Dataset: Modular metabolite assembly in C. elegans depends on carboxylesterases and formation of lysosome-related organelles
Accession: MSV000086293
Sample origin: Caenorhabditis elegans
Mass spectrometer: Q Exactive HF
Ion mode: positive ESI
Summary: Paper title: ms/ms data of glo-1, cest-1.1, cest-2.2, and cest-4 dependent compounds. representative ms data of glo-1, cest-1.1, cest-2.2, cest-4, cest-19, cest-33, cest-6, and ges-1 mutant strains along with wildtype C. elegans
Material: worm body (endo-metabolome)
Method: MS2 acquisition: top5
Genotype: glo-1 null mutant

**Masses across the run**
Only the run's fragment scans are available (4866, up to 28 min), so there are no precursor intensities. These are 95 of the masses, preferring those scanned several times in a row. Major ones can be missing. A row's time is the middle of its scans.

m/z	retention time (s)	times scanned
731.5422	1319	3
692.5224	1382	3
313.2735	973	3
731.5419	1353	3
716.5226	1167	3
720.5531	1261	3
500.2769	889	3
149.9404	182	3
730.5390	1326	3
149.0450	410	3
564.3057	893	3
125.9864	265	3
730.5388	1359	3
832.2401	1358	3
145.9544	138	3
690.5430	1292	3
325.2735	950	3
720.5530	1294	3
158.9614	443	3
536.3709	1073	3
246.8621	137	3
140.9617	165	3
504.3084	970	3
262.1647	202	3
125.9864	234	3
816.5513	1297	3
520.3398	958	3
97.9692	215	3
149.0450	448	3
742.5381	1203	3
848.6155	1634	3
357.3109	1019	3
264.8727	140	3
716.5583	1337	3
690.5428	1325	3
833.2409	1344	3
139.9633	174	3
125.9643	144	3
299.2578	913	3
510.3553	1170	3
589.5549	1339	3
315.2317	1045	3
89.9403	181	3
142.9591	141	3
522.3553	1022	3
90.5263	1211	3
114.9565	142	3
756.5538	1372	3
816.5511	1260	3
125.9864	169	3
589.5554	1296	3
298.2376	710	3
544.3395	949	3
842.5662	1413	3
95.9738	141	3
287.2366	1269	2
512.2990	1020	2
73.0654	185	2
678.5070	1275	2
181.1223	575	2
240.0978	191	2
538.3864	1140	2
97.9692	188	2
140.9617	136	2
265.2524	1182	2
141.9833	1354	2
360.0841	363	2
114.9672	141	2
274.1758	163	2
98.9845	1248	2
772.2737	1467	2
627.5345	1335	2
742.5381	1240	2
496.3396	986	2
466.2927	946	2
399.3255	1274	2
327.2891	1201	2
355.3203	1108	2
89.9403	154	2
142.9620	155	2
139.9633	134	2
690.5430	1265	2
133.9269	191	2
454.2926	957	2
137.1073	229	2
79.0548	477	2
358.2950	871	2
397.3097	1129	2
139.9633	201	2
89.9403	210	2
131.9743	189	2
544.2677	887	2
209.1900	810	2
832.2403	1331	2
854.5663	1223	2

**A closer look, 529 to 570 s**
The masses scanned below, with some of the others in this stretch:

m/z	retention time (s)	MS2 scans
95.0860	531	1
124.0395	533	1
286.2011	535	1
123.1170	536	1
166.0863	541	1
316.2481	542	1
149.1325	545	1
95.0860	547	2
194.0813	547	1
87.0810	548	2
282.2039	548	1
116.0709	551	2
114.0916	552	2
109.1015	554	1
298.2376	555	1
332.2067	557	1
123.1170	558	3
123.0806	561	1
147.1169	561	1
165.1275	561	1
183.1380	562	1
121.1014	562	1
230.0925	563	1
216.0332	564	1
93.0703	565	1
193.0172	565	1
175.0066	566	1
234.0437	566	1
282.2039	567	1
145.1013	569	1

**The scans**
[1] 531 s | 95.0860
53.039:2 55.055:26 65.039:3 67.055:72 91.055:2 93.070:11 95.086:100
Ion formula C7H11+; adduct and structure open.
Peak assignments:
- m/z 55.055 C4H7+ (loss of C3H4)
- m/z 65.039 C5H5+ (loss of C2H6)
- m/z 67.055 C5H7+ (loss of C2H4)
- m/z 95.086 precursor
Possible structures for C7H12O [M+H-H2O]+ (probability):
- 2E,4Z-Heptadien-1-ol, CCC=CC=CCO, p=0.13
- none of these, p=0.87

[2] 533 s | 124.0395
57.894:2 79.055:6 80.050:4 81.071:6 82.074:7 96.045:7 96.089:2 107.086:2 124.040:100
Best ion formula, uncertain: C6H6NO2+.

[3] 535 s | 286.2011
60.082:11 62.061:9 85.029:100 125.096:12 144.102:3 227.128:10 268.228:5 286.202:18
Ion formula C15H28NO4+; adduct and structure open. Class: Fatty Acyls.
Peak assignments:
- m/z 60.082 C3H10N+
- m/z 62.061 C2H8NO+
- m/z 85.029 C4H5O2+
- m/z 125.096 C8H13O+ (loss of C7H15NO3)
- m/z 227.128 C12H19O4+ (loss of C3H9N)
- m/z 286.202 precursor

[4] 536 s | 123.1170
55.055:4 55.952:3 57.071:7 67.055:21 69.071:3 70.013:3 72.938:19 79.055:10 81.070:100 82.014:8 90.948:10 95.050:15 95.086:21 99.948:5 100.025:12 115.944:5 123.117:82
Ion formula C9H15+; adduct and structure open.
Peak assignments:
- m/z 55.055 C4H7+ (loss of C5H8)
- m/z 57.071 C4H9+ (loss of C5H6)
- m/z 67.055 C5H7+ (loss of C4H8)
- m/z 79.055 C6H7+ (loss of C3H8)
- m/z 81.070 C6H9+ (loss of C3H6)
- m/z 95.086 C7H11+ (loss of C2H4)
- m/z 123.117 precursor

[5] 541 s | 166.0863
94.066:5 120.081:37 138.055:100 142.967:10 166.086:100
Tentatively benzocaine, CCOC(=O)c1ccc(N)cc1 (C9H11NO2, [M+H]+).
Peak assignments:
- m/z 94.066 C6H8N+ (loss of C3H4O2)
- m/z 120.081 C8H10N+ (loss of CH2O2)
- m/z 138.055 C7H8NO2+ (loss of C2H4)
- m/z 166.086 precursor
Possible structures for C9H11NO2 [M+H]+ (probability):
- benzocaine, CCOC(=O)c1ccc(N)cc1, p=0.66
- Ethyl 3-aminobenzoate, CCOC(=O)c1cccc(N)c1, p=0.10
- none of these, p=0.24

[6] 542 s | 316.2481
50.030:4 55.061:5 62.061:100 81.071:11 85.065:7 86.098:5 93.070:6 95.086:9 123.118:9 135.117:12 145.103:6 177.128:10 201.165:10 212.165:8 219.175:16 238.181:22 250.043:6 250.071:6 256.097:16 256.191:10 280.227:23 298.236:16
Ion formula C17H34NO4+; adduct and structure open.
Peak assignments:
- m/z 62.061 C2H8NO+
- m/z 81.071 C6H9+
- m/z 85.065 C5H9O+
- m/z 86.098 C5H12N+
- m/z 93.070 C7H9+
- m/z 95.086 C7H11+
- m/z 123.118 C9H15+ (loss of C8H19NO4)
- m/z 135.117 C10H15+
- m/z 145.103 C11H13+
- m/z 201.165 C15H21+
- m/z 212.165 C12H22NO2+ (loss of C5H12O2)
- m/z 219.175 C15H23O+
- m/z 238.181 C14H24NO2+
- m/z 256.191 C14H26NO3+ (loss of C3H8O)
- m/z 280.227 C17H30NO2+ (loss of 2 H2O)

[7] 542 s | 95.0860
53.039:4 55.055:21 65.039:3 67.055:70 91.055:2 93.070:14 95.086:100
Ion formula C7H11+; adduct and structure open.
Peak assignments:
- m/z 53.039 C4H5+ (loss of C3H6)
- m/z 55.055 C4H7+ (loss of C3H4)
- m/z 67.055 C5H7+ (loss of C2H4)
- m/z 95.086 precursor
Possible structures for C7H12O [M+H-H2O]+ (probability):
- 2E,4Z-Heptadien-1-ol, CCC=CC=CCO, p=0.13
- none of these, p=0.87

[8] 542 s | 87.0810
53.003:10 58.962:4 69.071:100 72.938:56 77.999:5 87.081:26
Ion formula C5H11O+; adduct and structure open.
Peak assignments:
- m/z 69.071 C5H9+ (loss of H2O)
- m/z 87.081 precursor
Possible structures for C5H10O [M+H]+ (probability):
- Cyclopentanol, OC1CCCC1, p=0.18
- 2-methyl-3-buten-2-ol, C=CC(C)(C)O, p=0.05
- 2-Methyltetrahydrofuran, CC1CCCO1, p=0.05
- 3-Methyl-3-buten-2-ol, (R)-, C=C(C)C(C)O, p=0.03
- none of these, p=0.69

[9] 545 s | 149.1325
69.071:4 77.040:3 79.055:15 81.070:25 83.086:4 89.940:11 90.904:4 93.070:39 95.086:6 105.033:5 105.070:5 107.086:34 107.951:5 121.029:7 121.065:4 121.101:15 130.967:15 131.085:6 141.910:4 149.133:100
Ion formula C11H17+; adduct and structure open.
Peak assignments:
- m/z 69.071 C5H9+ (loss of C6H8)
- m/z 79.055 C6H7+ (loss of C5H10)
- m/z 81.070 C6H9+ (loss of C5H8)
- m/z 83.086 C6H11+ (loss of C5H6)
- m/z 93.070 C7H9+ (loss of C4H8)
- m/z 95.086 C7H11+ (loss of C4H6)
- m/z 105.070 C8H9+ (loss of C3H8)
- m/z 107.086 C8H11+ (loss of C3H6)
- m/z 121.101 C9H13+ (loss of C2H4)
- m/z 149.133 precursor

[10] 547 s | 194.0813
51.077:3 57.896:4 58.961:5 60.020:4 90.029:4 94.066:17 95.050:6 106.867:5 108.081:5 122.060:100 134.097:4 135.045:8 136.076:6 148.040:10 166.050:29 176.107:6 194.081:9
Likely formula C10H11NO3 ([M+H]+, ion C10H12NO3+). Class: Benzene and substituted derivatives.
Peak assignments:
- m/z 94.066 C6H8N+ (loss of C4H4O3)
- m/z 95.050 C6H7O+ (loss of C4H5NO2)
- m/z 108.081 C7H10N+ (loss of C3H2O3)
- m/z 122.060 C7H8NO+ (loss of C3H4O2)
- m/z 135.045 C8H7O2+ (loss of C2H5NO)
- m/z 136.076 C8H10NO+ (loss of C2H2O2)
- m/z 148.040 C8H6NO2+ (loss of C2H6O)
- m/z 166.050 C8H8NO3+ (loss of C2H4)
- m/z 194.081 precursor

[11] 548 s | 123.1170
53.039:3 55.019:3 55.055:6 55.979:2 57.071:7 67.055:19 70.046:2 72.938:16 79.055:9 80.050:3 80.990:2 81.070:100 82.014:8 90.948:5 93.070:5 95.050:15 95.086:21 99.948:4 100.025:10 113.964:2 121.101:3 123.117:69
Ion formula C9H15+; adduct and structure open.
Peak assignments:
- m/z 55.055 C4H7+ (loss of C5H8)
- m/z 57.071 C4H9+ (loss of C5H6)
- m/z 67.055 C5H7+ (loss of C4H8)
- m/z 79.055 C6H7+ (loss of C3H8)
- m/z 81.070 C6H9+ (loss of C3H6)
- m/z 93.070 C7H9+ (loss of C2H6)
- m/z 95.086 C7H11+ (loss of C2H4)
- m/z 123.117 precursor

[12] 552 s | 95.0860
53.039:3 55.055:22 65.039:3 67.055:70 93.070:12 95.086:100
Ion formula C7H11+; adduct and structure open.
Peak assignments:
- m/z 55.055 C4H7+ (loss of C3H4)
- m/z 65.039 C5H5+ (loss of C2H6)
- m/z 67.055 C5H7+ (loss of C2H4)
- m/z 95.086 precursor
Possible structures for C7H12O [M+H-H2O]+ (probability):
- 2E,4Z-Heptadien-1-ol, CCC=CC=CCO, p=0.13
- none of these, p=0.87

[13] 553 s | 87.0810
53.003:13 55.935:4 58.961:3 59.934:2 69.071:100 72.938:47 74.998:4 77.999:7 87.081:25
Ion formula C5H11O+; adduct and structure open.
Peak assignments:
- m/z 69.071 C5H9+ (loss of H2O)
- m/z 87.081 precursor
Possible structures for C5H10O [M+H]+ (probability):
- Cyclopentanol, OC1CCCC1, p=0.18
- 2-methyl-3-buten-2-ol, C=CC(C)(C)O, p=0.05
- 2-Methyltetrahydrofuran, CC1CCCO1, p=0.05
- 3-Methyl-3-buten-2-ol, (R)-, C=C(C)C(C)O, p=0.03
- none of these, p=0.69

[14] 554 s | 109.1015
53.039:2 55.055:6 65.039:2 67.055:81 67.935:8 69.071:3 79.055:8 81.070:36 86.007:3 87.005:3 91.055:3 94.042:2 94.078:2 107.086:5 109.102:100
Ion formula C8H13+; adduct and structure open. May be an in-source fragment.
Peak assignments:
- m/z 55.055 C4H7+ (loss of C4H6)
- m/z 67.055 C5H7+ (loss of C3H6)
- m/z 69.071 C5H9+ (loss of C3H4)
- m/z 79.055 C6H7+ (loss of C2H6)
- m/z 81.070 C6H9+ (loss of C2H4)
- m/z 109.102 precursor

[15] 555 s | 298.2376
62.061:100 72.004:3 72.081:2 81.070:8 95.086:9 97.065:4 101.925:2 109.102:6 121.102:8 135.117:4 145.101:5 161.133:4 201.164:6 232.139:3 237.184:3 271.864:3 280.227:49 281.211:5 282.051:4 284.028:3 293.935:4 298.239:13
Tentatively the lipid NAE 15:2;O (C17H31NO3, [M+H]+).
Peak assignments:
- m/z 62.061 C2H8NO+
- m/z 81.070 C6H9+
- m/z 95.086 C7H11+
- m/z 109.102 C8H13+ (loss of C9H19NO3)
- m/z 121.102 C9H13+ (loss of C8H19NO3)
- m/z 135.117 C10H15+ (loss of C7H17NO3)
- m/z 145.101 C11H13+
- m/z 201.164 C15H21+
- m/z 298.239 precursor

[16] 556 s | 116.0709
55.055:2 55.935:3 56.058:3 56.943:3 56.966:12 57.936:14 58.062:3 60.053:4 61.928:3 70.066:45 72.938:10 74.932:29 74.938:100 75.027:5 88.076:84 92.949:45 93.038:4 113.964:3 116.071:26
Ion formula C5H10NO2+; adduct and structure open. Much of the strong signal is not assigned to this ion.

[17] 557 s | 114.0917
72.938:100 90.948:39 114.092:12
Best ion formula, uncertain: C6H12NO+. This ion alone may not settle the call. Much of the strong signal is not assigned to this ion.

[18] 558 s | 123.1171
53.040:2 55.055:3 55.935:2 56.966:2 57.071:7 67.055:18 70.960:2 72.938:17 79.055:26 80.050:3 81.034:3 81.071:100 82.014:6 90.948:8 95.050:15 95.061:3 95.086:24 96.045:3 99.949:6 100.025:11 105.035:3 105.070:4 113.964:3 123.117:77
Ion formula C9H15+; adduct and structure open.
Peak assignments:
- m/z 57.071 C4H9+ (loss of C5H6)
- m/z 67.055 C5H7+ (loss of C4H8)
- m/z 79.055 C6H7+ (loss of C3H8)
- m/z 81.071 C6H9+ (loss of C3H6)
- m/z 95.086 C7H11+ (loss of C2H4)
- m/z 123.117 precursor

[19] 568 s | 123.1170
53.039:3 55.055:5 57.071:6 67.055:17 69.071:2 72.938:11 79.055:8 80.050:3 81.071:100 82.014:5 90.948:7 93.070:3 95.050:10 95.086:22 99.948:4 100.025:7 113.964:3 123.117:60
Ion formula C9H15+; adduct and structure open.
Peak assignments:
- m/z 55.055 C4H7+ (loss of C5H8)
- m/z 57.071 C4H9+ (loss of C5H6)
- m/z 67.055 C5H7+ (loss of C4H8)
- m/z 79.055 C6H7+ (loss of C3H8)
- m/z 81.071 C6H9+ (loss of C3H6)
- m/z 95.086 C7H11+ (loss of C2H4)
- m/z 123.117 precursor

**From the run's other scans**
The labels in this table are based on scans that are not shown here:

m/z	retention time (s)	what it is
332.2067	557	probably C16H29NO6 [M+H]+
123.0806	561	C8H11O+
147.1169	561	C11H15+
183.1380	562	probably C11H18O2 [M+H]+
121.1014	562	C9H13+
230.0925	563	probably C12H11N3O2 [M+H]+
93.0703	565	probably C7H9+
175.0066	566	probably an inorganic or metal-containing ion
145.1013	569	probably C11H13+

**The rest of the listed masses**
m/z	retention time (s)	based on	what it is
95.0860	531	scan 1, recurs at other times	C7H11+ (perhaps background, or a peak's tail)
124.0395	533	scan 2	tentatively C6H6NO2+
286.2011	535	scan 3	C15H28NO4+
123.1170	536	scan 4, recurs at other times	C9H15+ (perhaps background, or a peak's tail)
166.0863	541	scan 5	tentatively benzocaine, C9H11NO2 [M+H]+
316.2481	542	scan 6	C17H34NO4+
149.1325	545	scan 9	C11H17+
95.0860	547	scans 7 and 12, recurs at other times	C7H11+ (perhaps background, or a peak's tail)
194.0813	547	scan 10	probably C10H11NO3 [M+H]+
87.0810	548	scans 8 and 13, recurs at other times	C5H11O+ (perhaps background, or a peak's tail)
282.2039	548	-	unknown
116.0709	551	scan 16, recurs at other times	probably C5H10NO2+ (the spectrum may be mixed) (perhaps background, or a peak's tail)
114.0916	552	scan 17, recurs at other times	tentatively C6H12NO+ (the spectrum may be mixed) (perhaps background, or a peak's tail)
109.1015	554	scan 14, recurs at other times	C8H13+ (perhaps background, or a peak's tail)
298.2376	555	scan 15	tentatively NAE 15:2;O, C17H31NO3 [M+H]+
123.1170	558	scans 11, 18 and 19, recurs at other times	C9H15+ (perhaps background, or a peak's tail)
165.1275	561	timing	probably [M+H-H2O]+ of the molecule that gives 183.1380 (C11H18O2)
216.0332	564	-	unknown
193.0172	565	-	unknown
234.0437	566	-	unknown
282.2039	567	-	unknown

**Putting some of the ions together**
- At 562 s, 2 masses probably come from one molecule, C11H18O2: 183.1380 [M+H]+ and 165.1275 [M+H-H2O]+.